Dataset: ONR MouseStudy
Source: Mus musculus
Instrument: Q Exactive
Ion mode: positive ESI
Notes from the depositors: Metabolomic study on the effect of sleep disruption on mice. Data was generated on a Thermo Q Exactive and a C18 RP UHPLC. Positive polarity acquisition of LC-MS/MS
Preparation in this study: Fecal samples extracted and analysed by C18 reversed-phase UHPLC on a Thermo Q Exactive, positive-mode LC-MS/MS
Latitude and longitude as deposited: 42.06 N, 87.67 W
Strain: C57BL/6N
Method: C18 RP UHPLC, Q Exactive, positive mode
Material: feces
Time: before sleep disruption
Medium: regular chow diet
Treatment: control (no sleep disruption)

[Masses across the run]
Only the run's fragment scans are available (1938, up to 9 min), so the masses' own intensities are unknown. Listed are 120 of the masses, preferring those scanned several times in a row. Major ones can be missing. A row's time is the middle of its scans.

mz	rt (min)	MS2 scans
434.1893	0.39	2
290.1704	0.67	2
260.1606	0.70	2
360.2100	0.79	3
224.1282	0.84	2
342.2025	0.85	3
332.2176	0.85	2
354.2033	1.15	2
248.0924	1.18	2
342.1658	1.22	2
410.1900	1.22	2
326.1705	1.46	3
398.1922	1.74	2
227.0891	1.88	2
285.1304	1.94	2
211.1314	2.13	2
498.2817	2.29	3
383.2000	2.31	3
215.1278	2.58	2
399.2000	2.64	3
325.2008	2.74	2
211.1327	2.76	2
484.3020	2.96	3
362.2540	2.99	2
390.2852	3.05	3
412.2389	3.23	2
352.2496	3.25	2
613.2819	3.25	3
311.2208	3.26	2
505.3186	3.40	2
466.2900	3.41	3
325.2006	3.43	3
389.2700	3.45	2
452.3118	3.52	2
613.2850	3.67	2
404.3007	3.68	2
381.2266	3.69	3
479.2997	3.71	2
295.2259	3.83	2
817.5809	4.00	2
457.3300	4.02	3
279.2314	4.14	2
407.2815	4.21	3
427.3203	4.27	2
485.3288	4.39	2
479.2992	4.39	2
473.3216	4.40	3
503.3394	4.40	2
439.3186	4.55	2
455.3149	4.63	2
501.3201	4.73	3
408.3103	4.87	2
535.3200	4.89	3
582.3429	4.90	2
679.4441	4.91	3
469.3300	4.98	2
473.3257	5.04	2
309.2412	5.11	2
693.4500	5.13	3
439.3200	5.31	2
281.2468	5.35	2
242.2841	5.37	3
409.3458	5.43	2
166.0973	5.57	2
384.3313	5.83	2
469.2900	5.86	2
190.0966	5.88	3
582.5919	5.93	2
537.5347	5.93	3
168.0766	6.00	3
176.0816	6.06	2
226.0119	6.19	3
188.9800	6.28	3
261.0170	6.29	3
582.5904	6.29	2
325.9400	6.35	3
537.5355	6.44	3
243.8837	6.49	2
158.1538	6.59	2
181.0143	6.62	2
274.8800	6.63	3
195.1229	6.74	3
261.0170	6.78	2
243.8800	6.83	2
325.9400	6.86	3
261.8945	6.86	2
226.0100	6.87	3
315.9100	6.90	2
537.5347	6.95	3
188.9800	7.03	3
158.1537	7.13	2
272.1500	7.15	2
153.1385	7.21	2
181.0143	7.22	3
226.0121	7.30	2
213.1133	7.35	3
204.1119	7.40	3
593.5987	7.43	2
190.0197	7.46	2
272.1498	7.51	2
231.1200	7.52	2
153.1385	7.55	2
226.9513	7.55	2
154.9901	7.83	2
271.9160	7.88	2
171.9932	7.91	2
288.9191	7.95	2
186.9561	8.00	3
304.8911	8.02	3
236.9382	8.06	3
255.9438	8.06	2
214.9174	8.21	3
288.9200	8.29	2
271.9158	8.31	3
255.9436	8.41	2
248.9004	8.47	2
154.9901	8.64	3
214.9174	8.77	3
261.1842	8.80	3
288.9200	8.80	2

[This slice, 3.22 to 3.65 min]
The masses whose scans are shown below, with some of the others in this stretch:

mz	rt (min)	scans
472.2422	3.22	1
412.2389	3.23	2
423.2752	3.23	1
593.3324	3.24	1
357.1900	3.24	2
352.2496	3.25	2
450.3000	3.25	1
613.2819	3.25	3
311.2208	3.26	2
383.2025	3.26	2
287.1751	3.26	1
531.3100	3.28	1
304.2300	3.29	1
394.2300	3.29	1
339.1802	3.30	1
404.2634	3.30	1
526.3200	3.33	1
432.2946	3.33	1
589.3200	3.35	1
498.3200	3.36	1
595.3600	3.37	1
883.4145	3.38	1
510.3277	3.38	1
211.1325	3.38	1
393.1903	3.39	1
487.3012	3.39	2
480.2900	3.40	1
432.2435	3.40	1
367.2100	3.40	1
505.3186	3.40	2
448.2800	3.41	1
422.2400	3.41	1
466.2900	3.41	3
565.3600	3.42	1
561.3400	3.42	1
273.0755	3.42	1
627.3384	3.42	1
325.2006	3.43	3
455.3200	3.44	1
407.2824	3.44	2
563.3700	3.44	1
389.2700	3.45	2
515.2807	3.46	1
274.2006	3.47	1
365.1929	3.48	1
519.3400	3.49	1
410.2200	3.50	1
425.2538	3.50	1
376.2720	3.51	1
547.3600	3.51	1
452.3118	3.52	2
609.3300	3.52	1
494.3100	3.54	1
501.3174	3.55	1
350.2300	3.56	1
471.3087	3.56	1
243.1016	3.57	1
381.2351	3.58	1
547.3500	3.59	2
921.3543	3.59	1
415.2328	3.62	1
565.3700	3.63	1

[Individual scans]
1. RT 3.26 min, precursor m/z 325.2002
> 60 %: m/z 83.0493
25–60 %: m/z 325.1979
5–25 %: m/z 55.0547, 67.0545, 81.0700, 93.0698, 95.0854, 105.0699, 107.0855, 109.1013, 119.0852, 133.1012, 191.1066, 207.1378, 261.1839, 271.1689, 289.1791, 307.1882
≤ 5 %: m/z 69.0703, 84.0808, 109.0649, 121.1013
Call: Composition C18H29O5+; not identified further.
Peaks: m/z 325.1979 precursor; m/z 289.1791 C18H25O3+ loss of 2 H2O; m/z 271.1689 C18H23O2+ loss of 3 H2O; m/z 261.1839 C17H25O2+ loss of CH2O2 + H2O; m/z 207.1378 C13H19O2+ loss of C5H10O3; m/z 191.1066 C12H15O2+ loss of C6H14O3; m/z 119.0852 C9H11+; m/z 109.1013 C8H13+; m/z 109.0649 C7H9O+; m/z 107.0855 C8H11+; m/z 105.0699 C8H9+; m/z 95.0854 C7H11+; m/z 93.0698 C7H9+; m/z 83.0493 C5H7O+; m/z 81.0700 C6H9+; m/z 69.0703 C5H9+; m/z 67.0545 C5H7+; m/z 55.0547 C4H7+

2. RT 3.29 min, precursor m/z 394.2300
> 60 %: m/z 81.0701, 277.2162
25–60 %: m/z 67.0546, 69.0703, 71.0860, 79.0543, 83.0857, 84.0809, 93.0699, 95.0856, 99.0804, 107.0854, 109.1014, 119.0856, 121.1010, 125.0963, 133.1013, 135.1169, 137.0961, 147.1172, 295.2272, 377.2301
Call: Low-mass fragments fit 147.1172 C11H15+, 135.1169 C10H15+, 125.0963 C8H13O+, 119.0856 C9H11+, 109.1014 C8H13+, 107.0854 C8H11+, 95.0856 C7H11+, 93.0699 C7H9+, 84.0809 C5H10N+, 83.0857 C6H11+, 81.0701 C6H9+, 79.0543 C6H7+, 71.0860 C5H11+, 69.0703 C5H9+, 67.0546 C5H7+. Often a marker: 84.0809 (lysine or pipecolate immonium); isomers are possible.

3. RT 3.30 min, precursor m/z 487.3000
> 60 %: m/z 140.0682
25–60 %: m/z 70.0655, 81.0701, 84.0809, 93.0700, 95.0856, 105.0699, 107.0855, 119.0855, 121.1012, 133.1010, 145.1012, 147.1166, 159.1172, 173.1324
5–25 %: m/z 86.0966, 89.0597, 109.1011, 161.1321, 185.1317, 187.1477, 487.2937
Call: Low-mass fragments fit 173.1324 C13H17+, 161.1321 C12H17+, 159.1172 C12H15+, 147.1166 C11H15+, 145.1012 C11H13+, 119.0855 C9H11+, 109.1011 C8H13+, 107.0855 C8H11+, 105.0699 C8H9+, 95.0856 C7H11+, 93.0700 C7H9+, 89.0597 C4H9O2+, 86.0966 C5H12N+, 84.0809 C5H10N+, 81.0701 C6H9+, 70.0655 C4H8N+. Often a marker: 89.0597 (polyethylene glycol unit), 86.0966 (leucine or isoleucine immonium), 84.0809 (lysine or pipecolate immonium); isomers are possible.

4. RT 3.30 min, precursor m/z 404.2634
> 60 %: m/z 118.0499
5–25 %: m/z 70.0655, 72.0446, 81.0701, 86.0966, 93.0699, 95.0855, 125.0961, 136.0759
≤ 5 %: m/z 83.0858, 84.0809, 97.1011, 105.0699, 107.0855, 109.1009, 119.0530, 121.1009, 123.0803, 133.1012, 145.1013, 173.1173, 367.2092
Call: Ion formula probably C20H38NO7+.
Peaks: m/z 145.1013 C11H13+; m/z 136.0759 C8H10NO+; m/z 125.0961 C8H13O+; m/z 118.0499 C4H8NO3+; m/z 109.1009 C8H13+; m/z 107.0855 C8H11+; m/z 105.0699 C8H9+; m/z 95.0855 C7H11+; m/z 93.0699 C7H9+; m/z 86.0966 C5H12N+; m/z 84.0809 C5H10N+; m/z 83.0858 C6H11+; m/z 81.0701 C6H9+; m/z 72.0446 C3H6NO+; m/z 70.0655 C4H8N+

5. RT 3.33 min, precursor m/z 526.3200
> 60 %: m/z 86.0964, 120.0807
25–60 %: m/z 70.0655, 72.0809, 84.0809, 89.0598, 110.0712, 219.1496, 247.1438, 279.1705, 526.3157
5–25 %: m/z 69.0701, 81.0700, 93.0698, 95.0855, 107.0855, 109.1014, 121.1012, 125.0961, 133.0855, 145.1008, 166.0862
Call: Low-mass fragments fit 145.1008 C11H13+, 120.0807 C8H10N+, 109.1014 C8H13+, 107.0855 C8H11+, 95.0855 C7H11+, 93.0698 C7H9+, 89.0598 C4H9O2+, 86.0964 C5H12N+, 84.0809 C5H10N+, 81.0700 C6H9+, 72.0809 C4H10N+, 70.0655 C4H8N+, 69.0701 C5H9+. Often a marker: 120.0807 (phenylalanine immonium), 89.0598 (polyethylene glycol unit), 86.0964 (leucine or isoleucine immonium); isomers are possible.

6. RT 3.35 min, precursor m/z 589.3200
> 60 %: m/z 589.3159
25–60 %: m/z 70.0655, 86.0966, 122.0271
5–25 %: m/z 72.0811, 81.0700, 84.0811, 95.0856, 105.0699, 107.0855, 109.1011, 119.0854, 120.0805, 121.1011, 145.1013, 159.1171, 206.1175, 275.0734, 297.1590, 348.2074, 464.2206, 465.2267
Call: Low-mass fragments fit 159.1171 C12H15+, 145.1013 C11H13+, 120.0805 C8H10N+, 119.0854 C9H11+, 109.1011 C8H13+, 107.0855 C8H11+, 105.0699 C8H9+, 95.0856 C7H11+, 86.0966 C5H12N+, 84.0811 C5H10N+, 81.0700 C6H9+, 72.0811 C4H10N+, 70.0655 C4H8N+. Often a marker: 120.0805 (phenylalanine immonium), 86.0966 (leucine or isoleucine immonium), 84.0811 (lysine or pipecolate immonium); isomers are possible.

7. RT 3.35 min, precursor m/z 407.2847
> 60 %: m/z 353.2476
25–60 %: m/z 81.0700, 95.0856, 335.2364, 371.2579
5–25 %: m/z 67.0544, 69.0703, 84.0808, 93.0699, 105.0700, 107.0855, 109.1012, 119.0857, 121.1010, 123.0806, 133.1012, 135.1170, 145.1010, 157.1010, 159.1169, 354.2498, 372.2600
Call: Low-mass fragments fit 159.1169 C12H15+, 157.1010 C12H13+, 145.1010 C11H13+, 135.1170 C10H15+, 119.0857 C9H11+, 109.1012 C8H13+, 107.0855 C8H11+, 105.0700 C8H9+, 95.0856 C7H11+, 93.0699 C7H9+, 84.0808 C5H10N+, 81.0700 C6H9+, 69.0703 C5H9+, 67.0544 C5H7+. Often a marker: 84.0808 (lysine or pipecolate immonium); isomers are possible.

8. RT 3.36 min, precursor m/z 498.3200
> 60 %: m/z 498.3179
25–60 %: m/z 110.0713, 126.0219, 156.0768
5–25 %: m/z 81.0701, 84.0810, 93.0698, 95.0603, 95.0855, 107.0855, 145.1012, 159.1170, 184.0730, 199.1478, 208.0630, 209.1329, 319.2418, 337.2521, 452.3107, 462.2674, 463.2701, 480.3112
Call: Neutral losses: H2O to 480.3112. Low-mass fragments fit 159.1170 C12H15+, 145.1012 C11H13+, 107.0855 C8H11+, 95.0855 C7H11+, 95.0603 C5H7N2+, 93.0698 C7H9+, 84.0810 C5H10N+, 81.0701 C6H9+. Often a marker: 84.0810 (lysine or pipecolate immonium); isomers are possible.

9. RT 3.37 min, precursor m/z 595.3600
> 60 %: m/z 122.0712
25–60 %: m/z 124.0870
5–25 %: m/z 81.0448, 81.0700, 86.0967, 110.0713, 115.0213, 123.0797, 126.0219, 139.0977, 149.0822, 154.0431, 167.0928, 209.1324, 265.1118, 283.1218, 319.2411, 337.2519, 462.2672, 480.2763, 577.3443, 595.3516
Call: Low-mass fragments fit 86.0967 C5H12N+, 81.0700 C6H9+, 81.0448 C4H5N2+.

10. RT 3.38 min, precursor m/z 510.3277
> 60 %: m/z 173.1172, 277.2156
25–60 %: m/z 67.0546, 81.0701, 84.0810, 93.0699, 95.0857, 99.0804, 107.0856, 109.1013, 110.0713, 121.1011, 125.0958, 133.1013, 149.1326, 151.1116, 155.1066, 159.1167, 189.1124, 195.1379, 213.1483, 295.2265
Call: Composition C24H48NO10+; not identified further.
Peaks: m/z 277.2156 C18H29O2+; m/z 213.1483 C12H21O3+; m/z 195.1379 C12H19O2+; m/z 189.1124 C9H17O4+; m/z 173.1172 C9H17O3+; m/z 159.1167 C12H15+; m/z 155.1066 C9H15O2+; m/z 151.1116 C10H15O+; m/z 149.1326 C11H17+; m/z 125.0958 C8H13O+; m/z 109.1013 C8H13+; m/z 107.0856 C8H11+; m/z 99.0804 C6H11O+; m/z 95.0857 C7H11+; m/z 93.0699 C7H9+; m/z 81.0701 C6H9+; m/z 67.0546 C5H7+

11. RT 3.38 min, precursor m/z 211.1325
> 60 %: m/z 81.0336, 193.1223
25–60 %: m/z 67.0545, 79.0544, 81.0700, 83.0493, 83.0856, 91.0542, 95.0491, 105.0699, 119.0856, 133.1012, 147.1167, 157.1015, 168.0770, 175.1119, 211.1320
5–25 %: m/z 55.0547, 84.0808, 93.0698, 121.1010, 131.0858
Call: Formula only (level 4): ion C12H19O3+; adduct uncertain.
Peaks: m/z 211.1320 precursor; m/z 193.1223 C12H17O2+ loss of H2O; m/z 175.1119 C12H15O+ loss of 2 H2O; m/z 157.1015 C12H13+ loss of 3 H2O; m/z 147.1167 C11H15+ loss of CH2O2 + H2O; m/z 131.0858 C10H11+; m/z 119.0856 C9H11+ loss of C3H8O3; m/z 105.0699 C8H9+ loss of C4H10O3; m/z 95.0491 C6H7O+ loss of C6H12O2; m/z 93.0698 C7H9+ loss of C5H10O3; m/z 91.0542 C7H7+ loss of C5H12O3; m/z 83.0856 C6H11+ loss of C6H8O3; m/z 83.0493 C5H7O+ loss of C7H12O2; m/z 81.0700 C6H9+ loss of C6H10O3; m/z 81.0336 C5H5O+ loss of C7H14O2; m/z 79.0544 C6H7+ loss of C6H12O3; m/z 67.0545 C5H7+ loss of C7H12O3; m/z 55.0547 C4H7+ loss of C8H12O3

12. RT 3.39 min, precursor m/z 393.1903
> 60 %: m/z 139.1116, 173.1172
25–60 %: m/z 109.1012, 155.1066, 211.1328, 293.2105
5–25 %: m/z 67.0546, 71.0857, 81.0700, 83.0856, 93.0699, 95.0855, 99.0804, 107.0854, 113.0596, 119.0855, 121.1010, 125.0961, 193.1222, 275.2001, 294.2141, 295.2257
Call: Candidate ion formulas, none certain: C21H29O7+, score 0.67. If right, neutral C21H28O7, [M+H]+. Under C21H29O7+: peaks explained: 293.2105 C18H29O3+, 275.2001 C18H27O2+, 211.1328 C12H19O3+, 193.1222 C12H17O2+, 173.1172 C9H17O3+, 155.1066 C9H15O2+, 139.1116 C9H15O+, 125.0961 C8H13O+, 119.0855 C9H11+, 113.0596 C6H9O2+, 109.1012 C8H13+, 107.0854 C8H11+, 99.0804 C6H11O+, 95.0855 C7H11+, 93.0699 C7H9+, 83.0856 C6H11+, 81.0700 C6H9+, 71.0857 C5H11+, 67.0546 C5H7+.

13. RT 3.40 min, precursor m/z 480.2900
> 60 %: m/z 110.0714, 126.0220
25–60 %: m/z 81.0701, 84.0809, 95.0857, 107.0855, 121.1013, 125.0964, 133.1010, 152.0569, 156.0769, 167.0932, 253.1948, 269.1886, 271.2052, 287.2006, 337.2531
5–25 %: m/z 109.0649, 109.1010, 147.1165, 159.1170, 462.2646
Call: Low-mass fragments fit 159.1170 C12H15+, 147.1165 C11H15+, 125.0964 C8H13O+, 109.1010 C8H13+, 107.0855 C8H11+, 95.0857 C7H11+, 84.0809 C5H10N+, 81.0701 C6H9+. Often a marker: 84.0809 (lysine or pipecolate immonium); isomers are possible.

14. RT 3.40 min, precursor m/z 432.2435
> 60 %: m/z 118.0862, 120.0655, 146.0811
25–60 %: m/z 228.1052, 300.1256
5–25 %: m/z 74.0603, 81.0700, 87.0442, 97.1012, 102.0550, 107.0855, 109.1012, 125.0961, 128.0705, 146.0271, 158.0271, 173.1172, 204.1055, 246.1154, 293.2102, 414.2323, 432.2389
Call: Ion formula probably C21H38NO6S+. A better scan would help confirm this.
Peaks: m/z 432.2389 precursor; m/z 414.2323 C21H36NO5S+ loss of H2O; m/z 300.1256 C14H22NO4S+ loss of C7H16O2; m/z 293.2102 C18H29O3+ loss of C3H9NO3S; m/z 246.1154 C11H20NO3S+ loss of C10H18O3; m/z 228.1052 C11H18NO2S+; m/z 204.1055 C9H18NO2S+; m/z 173.1172 C9H17O3+; m/z 158.0271 C6H8NO2S+; m/z 146.0811 C6H12NO3+; m/z 146.0271 C5H8NO2S+; m/z 128.0705 C6H10NO2+; m/z 125.0961 C8H13O+; m/z 120.0655 C4H10NO3+; m/z 118.0862 C5H12NO2+; m/z 109.1012 C8H13+; m/z 107.0855 C8H11+; m/z 102.0550 C4H8NO2+; m/z 97.1012 C7H13+; m/z 87.0442 C4H7O2+; m/z 81.0700 C6H9+; m/z 74.0603 C3H8NO+

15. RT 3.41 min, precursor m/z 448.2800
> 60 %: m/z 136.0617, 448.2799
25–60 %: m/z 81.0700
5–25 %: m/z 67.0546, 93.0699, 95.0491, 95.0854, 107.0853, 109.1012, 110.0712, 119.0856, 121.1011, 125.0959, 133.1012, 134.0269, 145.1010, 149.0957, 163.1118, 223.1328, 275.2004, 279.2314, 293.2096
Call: Low-mass fragments fit 145.1010 C11H13+, 119.0856 C9H11+, 109.1012 C8H13+, 107.0853 C8H11+, 95.0854 C7H11+, 93.0699 C7H9+, 81.0700 C6H9+, 67.0546 C5H7+.

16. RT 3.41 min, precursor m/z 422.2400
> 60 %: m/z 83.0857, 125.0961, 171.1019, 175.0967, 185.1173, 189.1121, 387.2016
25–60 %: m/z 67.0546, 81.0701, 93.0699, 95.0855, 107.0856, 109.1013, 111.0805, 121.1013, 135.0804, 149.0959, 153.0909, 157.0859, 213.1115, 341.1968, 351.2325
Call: Ion formula probably C19H36NO9+.
Peaks: m/z 387.2016 C19H31O8+ loss of H2O + NH3; m/z 341.1968 C18H29O6+; m/z 213.1115 C11H17O4+; m/z 189.1121 C9H17O4+; m/z 185.1173 C10H17O3+; m/z 175.0967 C8H15O4+; m/z 171.1019 C9H15O3+; m/z 157.0859 C8H13O3+; m/z 153.0909 C9H13O2+; m/z 149.0959 C10H13O+; m/z 135.0804 C9H11O+; m/z 125.0961 C8H13O+; m/z 111.0805 C7H11O+; m/z 109.1013 C8H13+; m/z 107.0856 C8H11+; m/z 95.0855 C7H11+; m/z 93.0699 C7H9+; m/z 83.0857 C6H11+; m/z 81.0701 C6H9+; m/z 67.0546 C5H7+

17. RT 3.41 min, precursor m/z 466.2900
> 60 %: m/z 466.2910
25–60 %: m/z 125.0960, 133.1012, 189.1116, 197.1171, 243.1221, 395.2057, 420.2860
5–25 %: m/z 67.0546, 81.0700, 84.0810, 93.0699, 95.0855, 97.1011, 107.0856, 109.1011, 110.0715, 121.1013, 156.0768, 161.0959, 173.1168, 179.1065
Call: Candidate ion formulas, none certain: C24H40N3O6+, score 0.68. If right, neutral C24H39N3O6, [M+H]+. Under C24H40N3O6+: assigned product ions: 420.2860 C23H38N3O4+, 243.1221 C12H19O5+, 197.1171 C11H17O3+, 189.1116 C9H17O4+, 179.1065 C11H15O2+, 173.1168 C9H17O3+, 161.0959 C11H13O+, 156.0768 C6H10N3O2+, 125.0960 C8H13O+, 110.0715 C5H8N3+, 109.1011 C8H13+, 107.0856 C8H11+, 97.1011 C7H13+, 95.0855 C7H11+, 93.0699 C7H9+, 84.0810 C5H10N+, 81.0700 C6H9+, 67.0546 C5H7+. Neutral losses: CH2O2 to 420.2860.

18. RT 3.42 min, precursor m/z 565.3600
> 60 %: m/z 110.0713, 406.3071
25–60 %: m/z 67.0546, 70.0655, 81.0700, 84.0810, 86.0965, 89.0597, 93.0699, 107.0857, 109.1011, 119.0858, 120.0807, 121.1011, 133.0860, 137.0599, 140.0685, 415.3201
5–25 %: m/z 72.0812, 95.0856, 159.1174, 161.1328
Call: Low-mass fragments fit 161.1328 C12H17+, 159.1174 C12H15+, 120.0807 C8H10N+, 119.0858 C9H11+, 109.1011 C8H13+, 107.0857 C8H11+, 95.0856 C7H11+, 93.0699 C7H9+, 89.0597 C4H9O2+, 86.0965 C5H12N+, 84.0810 C5H10N+, 81.0700 C6H9+, 72.0812 C4H10N+, 70.0655 C4H8N+, 67.0546 C5H7+. Often a marker: 120.0807 (phenylalanine immonium), 89.0597 (polyethylene glycol unit), 86.0965 (leucine or isoleucine immonium); isomers are possible.

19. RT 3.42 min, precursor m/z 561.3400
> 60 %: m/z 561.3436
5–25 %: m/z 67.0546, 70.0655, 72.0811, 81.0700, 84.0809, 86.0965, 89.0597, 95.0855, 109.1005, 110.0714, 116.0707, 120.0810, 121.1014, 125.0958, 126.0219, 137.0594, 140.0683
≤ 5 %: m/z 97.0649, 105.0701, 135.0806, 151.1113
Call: Low-mass fragments fit 120.0810 C8H10N+, 116.0707 C5H10NO2+, 109.1005 C8H13+, 105.0701 C8H9+, 95.0855 C7H11+, 89.0597 C4H9O2+, 86.0965 C5H12N+, 84.0809 C5H10N+, 81.0700 C6H9+, 72.0811 C4H10N+, 70.0655 C4H8N+, 67.0546 C5H7+. Often a marker: 120.0810 (phenylalanine immonium), 89.0597 (polyethylene glycol unit), 86.0965 (leucine or isoleucine immonium); isomers are possible.

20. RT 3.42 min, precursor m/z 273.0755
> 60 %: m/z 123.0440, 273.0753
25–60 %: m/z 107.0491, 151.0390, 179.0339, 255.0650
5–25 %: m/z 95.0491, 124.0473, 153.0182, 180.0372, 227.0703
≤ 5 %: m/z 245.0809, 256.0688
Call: Tentatively BIDD:ER0071, O=C1c2c(O)cc(O)cc2OCC1c1ccc(O)cc1 (C15H12O5, [M+H]+). Likely class: Isoflavonoids.
Possible structures for C15H12O5 [M+H]+ (probability): 53% BIDD:ER0071, O=C1c2c(O)cc(O)cc2OCC1c1ccc(O)cc1; 18% 6-Hydroxydihydrodaidzein, O=C1c2cc(O)c(O)cc2OCC1c1ccc(O)cc1; 5% 8-Hydroxydihydrodaidzein, O=C1c2ccc(O)c(O)c2OCC1c1ccc(O)cc1; 4% 7,8-dihydroxy-3-(4-hydroxyphenyl)-3,4-dihydrochromen-2-one, O=C1Oc2c(ccc(O)c2O)CC1c1ccc(O)cc1; 20% something else
Peaks: m/z 273.0753 precursor; m/z 255.0650 C15H11O4+ loss of H2O; m/z 227.0703 C14H11O3+ loss of CH2O2; m/z 179.0339 C9H7O4+ loss of C6H6O; m/z 153.0182 C7H5O4+ loss of C8H8O; m/z 151.0390 C8H7O3+ loss of C7H6O2; m/z 123.0440 C7H7O2+ loss of C8H6O3; m/z 107.0491 C7H7O+ loss of C8H6O4; m/z 95.0491 C6H7O+ loss of C9H6O4

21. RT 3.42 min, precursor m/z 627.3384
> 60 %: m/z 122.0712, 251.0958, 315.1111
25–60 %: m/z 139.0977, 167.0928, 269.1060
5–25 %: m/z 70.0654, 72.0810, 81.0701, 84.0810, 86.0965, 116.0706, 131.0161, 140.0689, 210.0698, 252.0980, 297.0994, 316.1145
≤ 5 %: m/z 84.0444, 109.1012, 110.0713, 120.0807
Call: Ion formula probably C33H47N4O8+. The call may need more than this one scan.
Peaks: m/z 315.1111 C20H15N2O2+; m/z 269.1060 C19H13N2+; m/z 167.0928 C7H11N4O+; m/z 139.0977 C6H11N4+; m/z 122.0712 C6H8N3+; m/z 120.0807 C8H10N+; m/z 116.0706 C5H10NO2+; m/z 109.1012 C8H13+; m/z 86.0965 C5H12N+; m/z 84.0810 C5H10N+; m/z 81.0701 C6H9+; m/z 72.0810 C4H10N+; m/z 70.0654 C4H8N+

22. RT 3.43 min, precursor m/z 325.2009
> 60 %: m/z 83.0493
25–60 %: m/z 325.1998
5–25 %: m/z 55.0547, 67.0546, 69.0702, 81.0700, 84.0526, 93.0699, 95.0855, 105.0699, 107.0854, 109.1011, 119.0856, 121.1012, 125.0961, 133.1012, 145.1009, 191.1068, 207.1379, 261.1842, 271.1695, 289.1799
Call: Composition C18H29O5+; not identified further.
Peaks: m/z 325.1998 precursor; m/z 289.1799 C18H25O3+ loss of 2 H2O; m/z 271.1695 C18H23O2+ loss of 3 H2O; m/z 261.1842 C17H25O2+ loss of CH2O2 + H2O; m/z 207.1379 C13H19O2+ loss of C5H10O3; m/z 191.1068 C12H15O2+ loss of C6H14O3; m/z 145.1009 C11H13+ loss of C7H16O5; m/z 125.0961 C8H13O+; m/z 119.0856 C9H11+; m/z 109.1011 C8H13+; m/z 107.0854 C8H11+; m/z 105.0699 C8H9+; m/z 95.0855 C7H11+; m/z 93.0699 C7H9+; m/z 83.0493 C5H7O+; m/z 81.0700 C6H9+; m/z 69.0702 C5H9+; m/z 67.0546 C5H7+; m/z 55.0547 C4H7+

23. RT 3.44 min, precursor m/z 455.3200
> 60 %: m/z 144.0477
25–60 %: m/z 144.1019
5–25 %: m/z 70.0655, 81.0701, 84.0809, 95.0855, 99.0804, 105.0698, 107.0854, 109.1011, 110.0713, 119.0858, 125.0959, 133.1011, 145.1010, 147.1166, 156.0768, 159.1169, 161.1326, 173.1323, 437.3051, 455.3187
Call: Low-mass fragments fit 173.1323 C13H17+, 161.1326 C12H17+, 159.1169 C12H15+, 147.1166 C11H15+, 145.1010 C11H13+, 119.0858 C9H11+, 109.1011 C8H13+, 107.0854 C8H11+, 105.0698 C8H9+, 95.0855 C7H11+, 84.0809 C5H10N+, 81.0701 C6H9+, 70.0655 C4H8N+. Often a marker: 84.0809 (lysine or pipecolate immonium); isomers are possible.

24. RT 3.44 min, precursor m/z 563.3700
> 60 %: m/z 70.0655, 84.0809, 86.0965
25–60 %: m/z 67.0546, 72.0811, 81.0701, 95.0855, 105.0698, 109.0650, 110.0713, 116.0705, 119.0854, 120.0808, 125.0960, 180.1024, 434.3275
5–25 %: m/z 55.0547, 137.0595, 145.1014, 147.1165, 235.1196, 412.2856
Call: Candidate ion formulas, none certain: C31H51N2O7+, score 0.14. Neutral losses: C5H7NO3 to 434.3275. Low-mass fragments fit 147.1165 C11H15+, 145.1014 C11H13+, 120.0808 C8H10N+, 119.0854 C9H11+, 116.0705 C5H10NO2+, 109.0650 C7H9O+, 105.0698 C8H9+, 95.0855 C7H11+, 86.0965 C5H12N+, 84.0809 C5H10N+, 81.0701 C6H9+, 72.0811 C4H10N+, 70.0655 C4H8N+, 67.0546 C5H7+, 55.0547 C4H7+. Often a marker: 120.0808 (phenylalanine immonium), 86.0965 (leucine or isoleucine immonium), 84.0809 (lysine or pipecolate immonium); isomers are possible.

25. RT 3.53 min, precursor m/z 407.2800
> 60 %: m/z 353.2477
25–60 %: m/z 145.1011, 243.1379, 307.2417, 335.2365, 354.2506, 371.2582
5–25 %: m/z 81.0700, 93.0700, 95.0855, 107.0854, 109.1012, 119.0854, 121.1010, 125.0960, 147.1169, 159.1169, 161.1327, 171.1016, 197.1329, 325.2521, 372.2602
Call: Tentative: 3-alpha-7-beta-12-keto (C24H38O5, [M+H]+), CC(CCC(=O)O)C1CCC2C3C(O)CC4CC(O)CCC4(C)C3CC(=O)C12C, or a close isomer. (Lipids and lipid-like molecules / Steroids and steroid derivatives).
Peaks: m/z 371.2582 C24H35O3+ loss of 2 H2O; m/z 353.2477 C24H33O2+ loss of 3 H2O; m/z 335.2365 C24H31O+; m/z 325.2521 C23H33O+; m/z 307.2417 C23H31+; m/z 197.1329 C15H17+; m/z 161.1327 C12H17+; m/z 159.1169 C12H15+; m/z 147.1169 C11H15+; m/z 145.1011 C11H13+; m/z 119.0854 C9H11+; m/z 109.1012 C8H13+; m/z 107.0854 C8H11+; m/z 95.0855 C7H11+; m/z 93.0700 C7H9+; m/z 81.0700 C6H9+

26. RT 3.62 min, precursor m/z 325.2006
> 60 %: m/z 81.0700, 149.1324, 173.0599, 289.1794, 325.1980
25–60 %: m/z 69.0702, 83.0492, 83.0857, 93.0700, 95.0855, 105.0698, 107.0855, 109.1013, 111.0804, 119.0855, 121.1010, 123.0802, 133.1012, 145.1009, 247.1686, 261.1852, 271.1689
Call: Neutral losses: 2 H2O to 289.1794, 3 H2O to 271.1689, CH2O2 + H2O to 261.1852. Low-mass fragments fit 149.1324 C11H17+, 145.1009 C11H13+, 119.0855 C9H11+, 109.1013 C8H13+, 107.0855 C8H11+, 105.0698 C8H9+, 95.0855 C7H11+, 93.0700 C7H9+, 83.0857 C6H11+, 81.0700 C6H9+, 69.0702 C5H9+.

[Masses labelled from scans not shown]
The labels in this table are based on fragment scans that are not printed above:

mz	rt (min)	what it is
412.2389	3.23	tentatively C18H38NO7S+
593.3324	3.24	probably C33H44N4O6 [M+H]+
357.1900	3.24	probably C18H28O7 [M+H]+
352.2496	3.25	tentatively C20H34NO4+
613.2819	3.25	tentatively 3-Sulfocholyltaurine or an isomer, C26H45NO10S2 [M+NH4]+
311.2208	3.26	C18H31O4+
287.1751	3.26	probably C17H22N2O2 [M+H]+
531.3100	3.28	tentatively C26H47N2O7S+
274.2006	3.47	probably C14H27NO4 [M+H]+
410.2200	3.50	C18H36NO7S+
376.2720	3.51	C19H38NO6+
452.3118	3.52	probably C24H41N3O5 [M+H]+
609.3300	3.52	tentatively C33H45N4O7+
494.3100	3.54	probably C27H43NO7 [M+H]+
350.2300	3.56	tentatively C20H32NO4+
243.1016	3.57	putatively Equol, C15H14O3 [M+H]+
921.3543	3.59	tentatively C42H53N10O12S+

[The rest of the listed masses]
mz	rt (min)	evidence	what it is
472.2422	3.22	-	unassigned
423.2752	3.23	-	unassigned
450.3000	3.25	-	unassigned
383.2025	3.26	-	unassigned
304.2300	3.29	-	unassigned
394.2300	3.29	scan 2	unassigned
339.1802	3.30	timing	probably [M+H-H2O]+ of the molecule that gives 357.1900 (C18H28O7)
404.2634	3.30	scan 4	tentatively C20H38NO7+
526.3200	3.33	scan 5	unassigned
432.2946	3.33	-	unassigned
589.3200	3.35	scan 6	unassigned
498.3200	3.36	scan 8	unassigned
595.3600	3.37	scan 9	unassigned
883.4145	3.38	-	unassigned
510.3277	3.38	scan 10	C24H48NO10+
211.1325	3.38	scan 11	C12H19O3+
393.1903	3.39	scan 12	unassigned
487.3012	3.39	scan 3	unassigned
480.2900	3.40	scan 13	unassigned
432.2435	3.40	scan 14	tentatively C21H38NO6S+
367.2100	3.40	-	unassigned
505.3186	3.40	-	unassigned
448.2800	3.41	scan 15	unassigned
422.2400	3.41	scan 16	tentatively C19H36NO9+
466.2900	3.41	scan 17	unassigned
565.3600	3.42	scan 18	unassigned
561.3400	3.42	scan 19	unassigned
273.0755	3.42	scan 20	tentatively BIDD:ER0071, C15H12O5 [M+H]+
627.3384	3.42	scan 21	tentatively C33H47N4O8+
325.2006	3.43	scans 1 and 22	C18H29O5+
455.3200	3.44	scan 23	unassigned
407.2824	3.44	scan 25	tentatively 3-alpha-7-beta-12-keto or an isomer, C24H38O5 [M+H]+
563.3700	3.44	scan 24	unassigned
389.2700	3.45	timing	probably [M+H-H2O]+ of the molecule that gives 407.2824 (tentatively 3-alpha-7-beta-12-keto or an isomer)
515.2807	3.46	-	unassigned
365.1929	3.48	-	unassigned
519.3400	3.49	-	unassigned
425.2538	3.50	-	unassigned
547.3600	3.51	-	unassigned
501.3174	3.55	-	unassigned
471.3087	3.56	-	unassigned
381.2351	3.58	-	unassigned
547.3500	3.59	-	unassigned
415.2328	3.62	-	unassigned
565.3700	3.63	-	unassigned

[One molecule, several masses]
- At 3.24 min, 2 masses probably come from one molecule, C18H28O7: 357.1900 [M+H]+ and 339.1802 [M+H-H2O]+.
- At 3.44 min, 2 masses probably come from one molecule, tentatively 3-alpha-7-beta-12-keto or an isomer (C24H38O5): 407.2824 [M+H]+ and 389.2700 [M+H-H2O]+.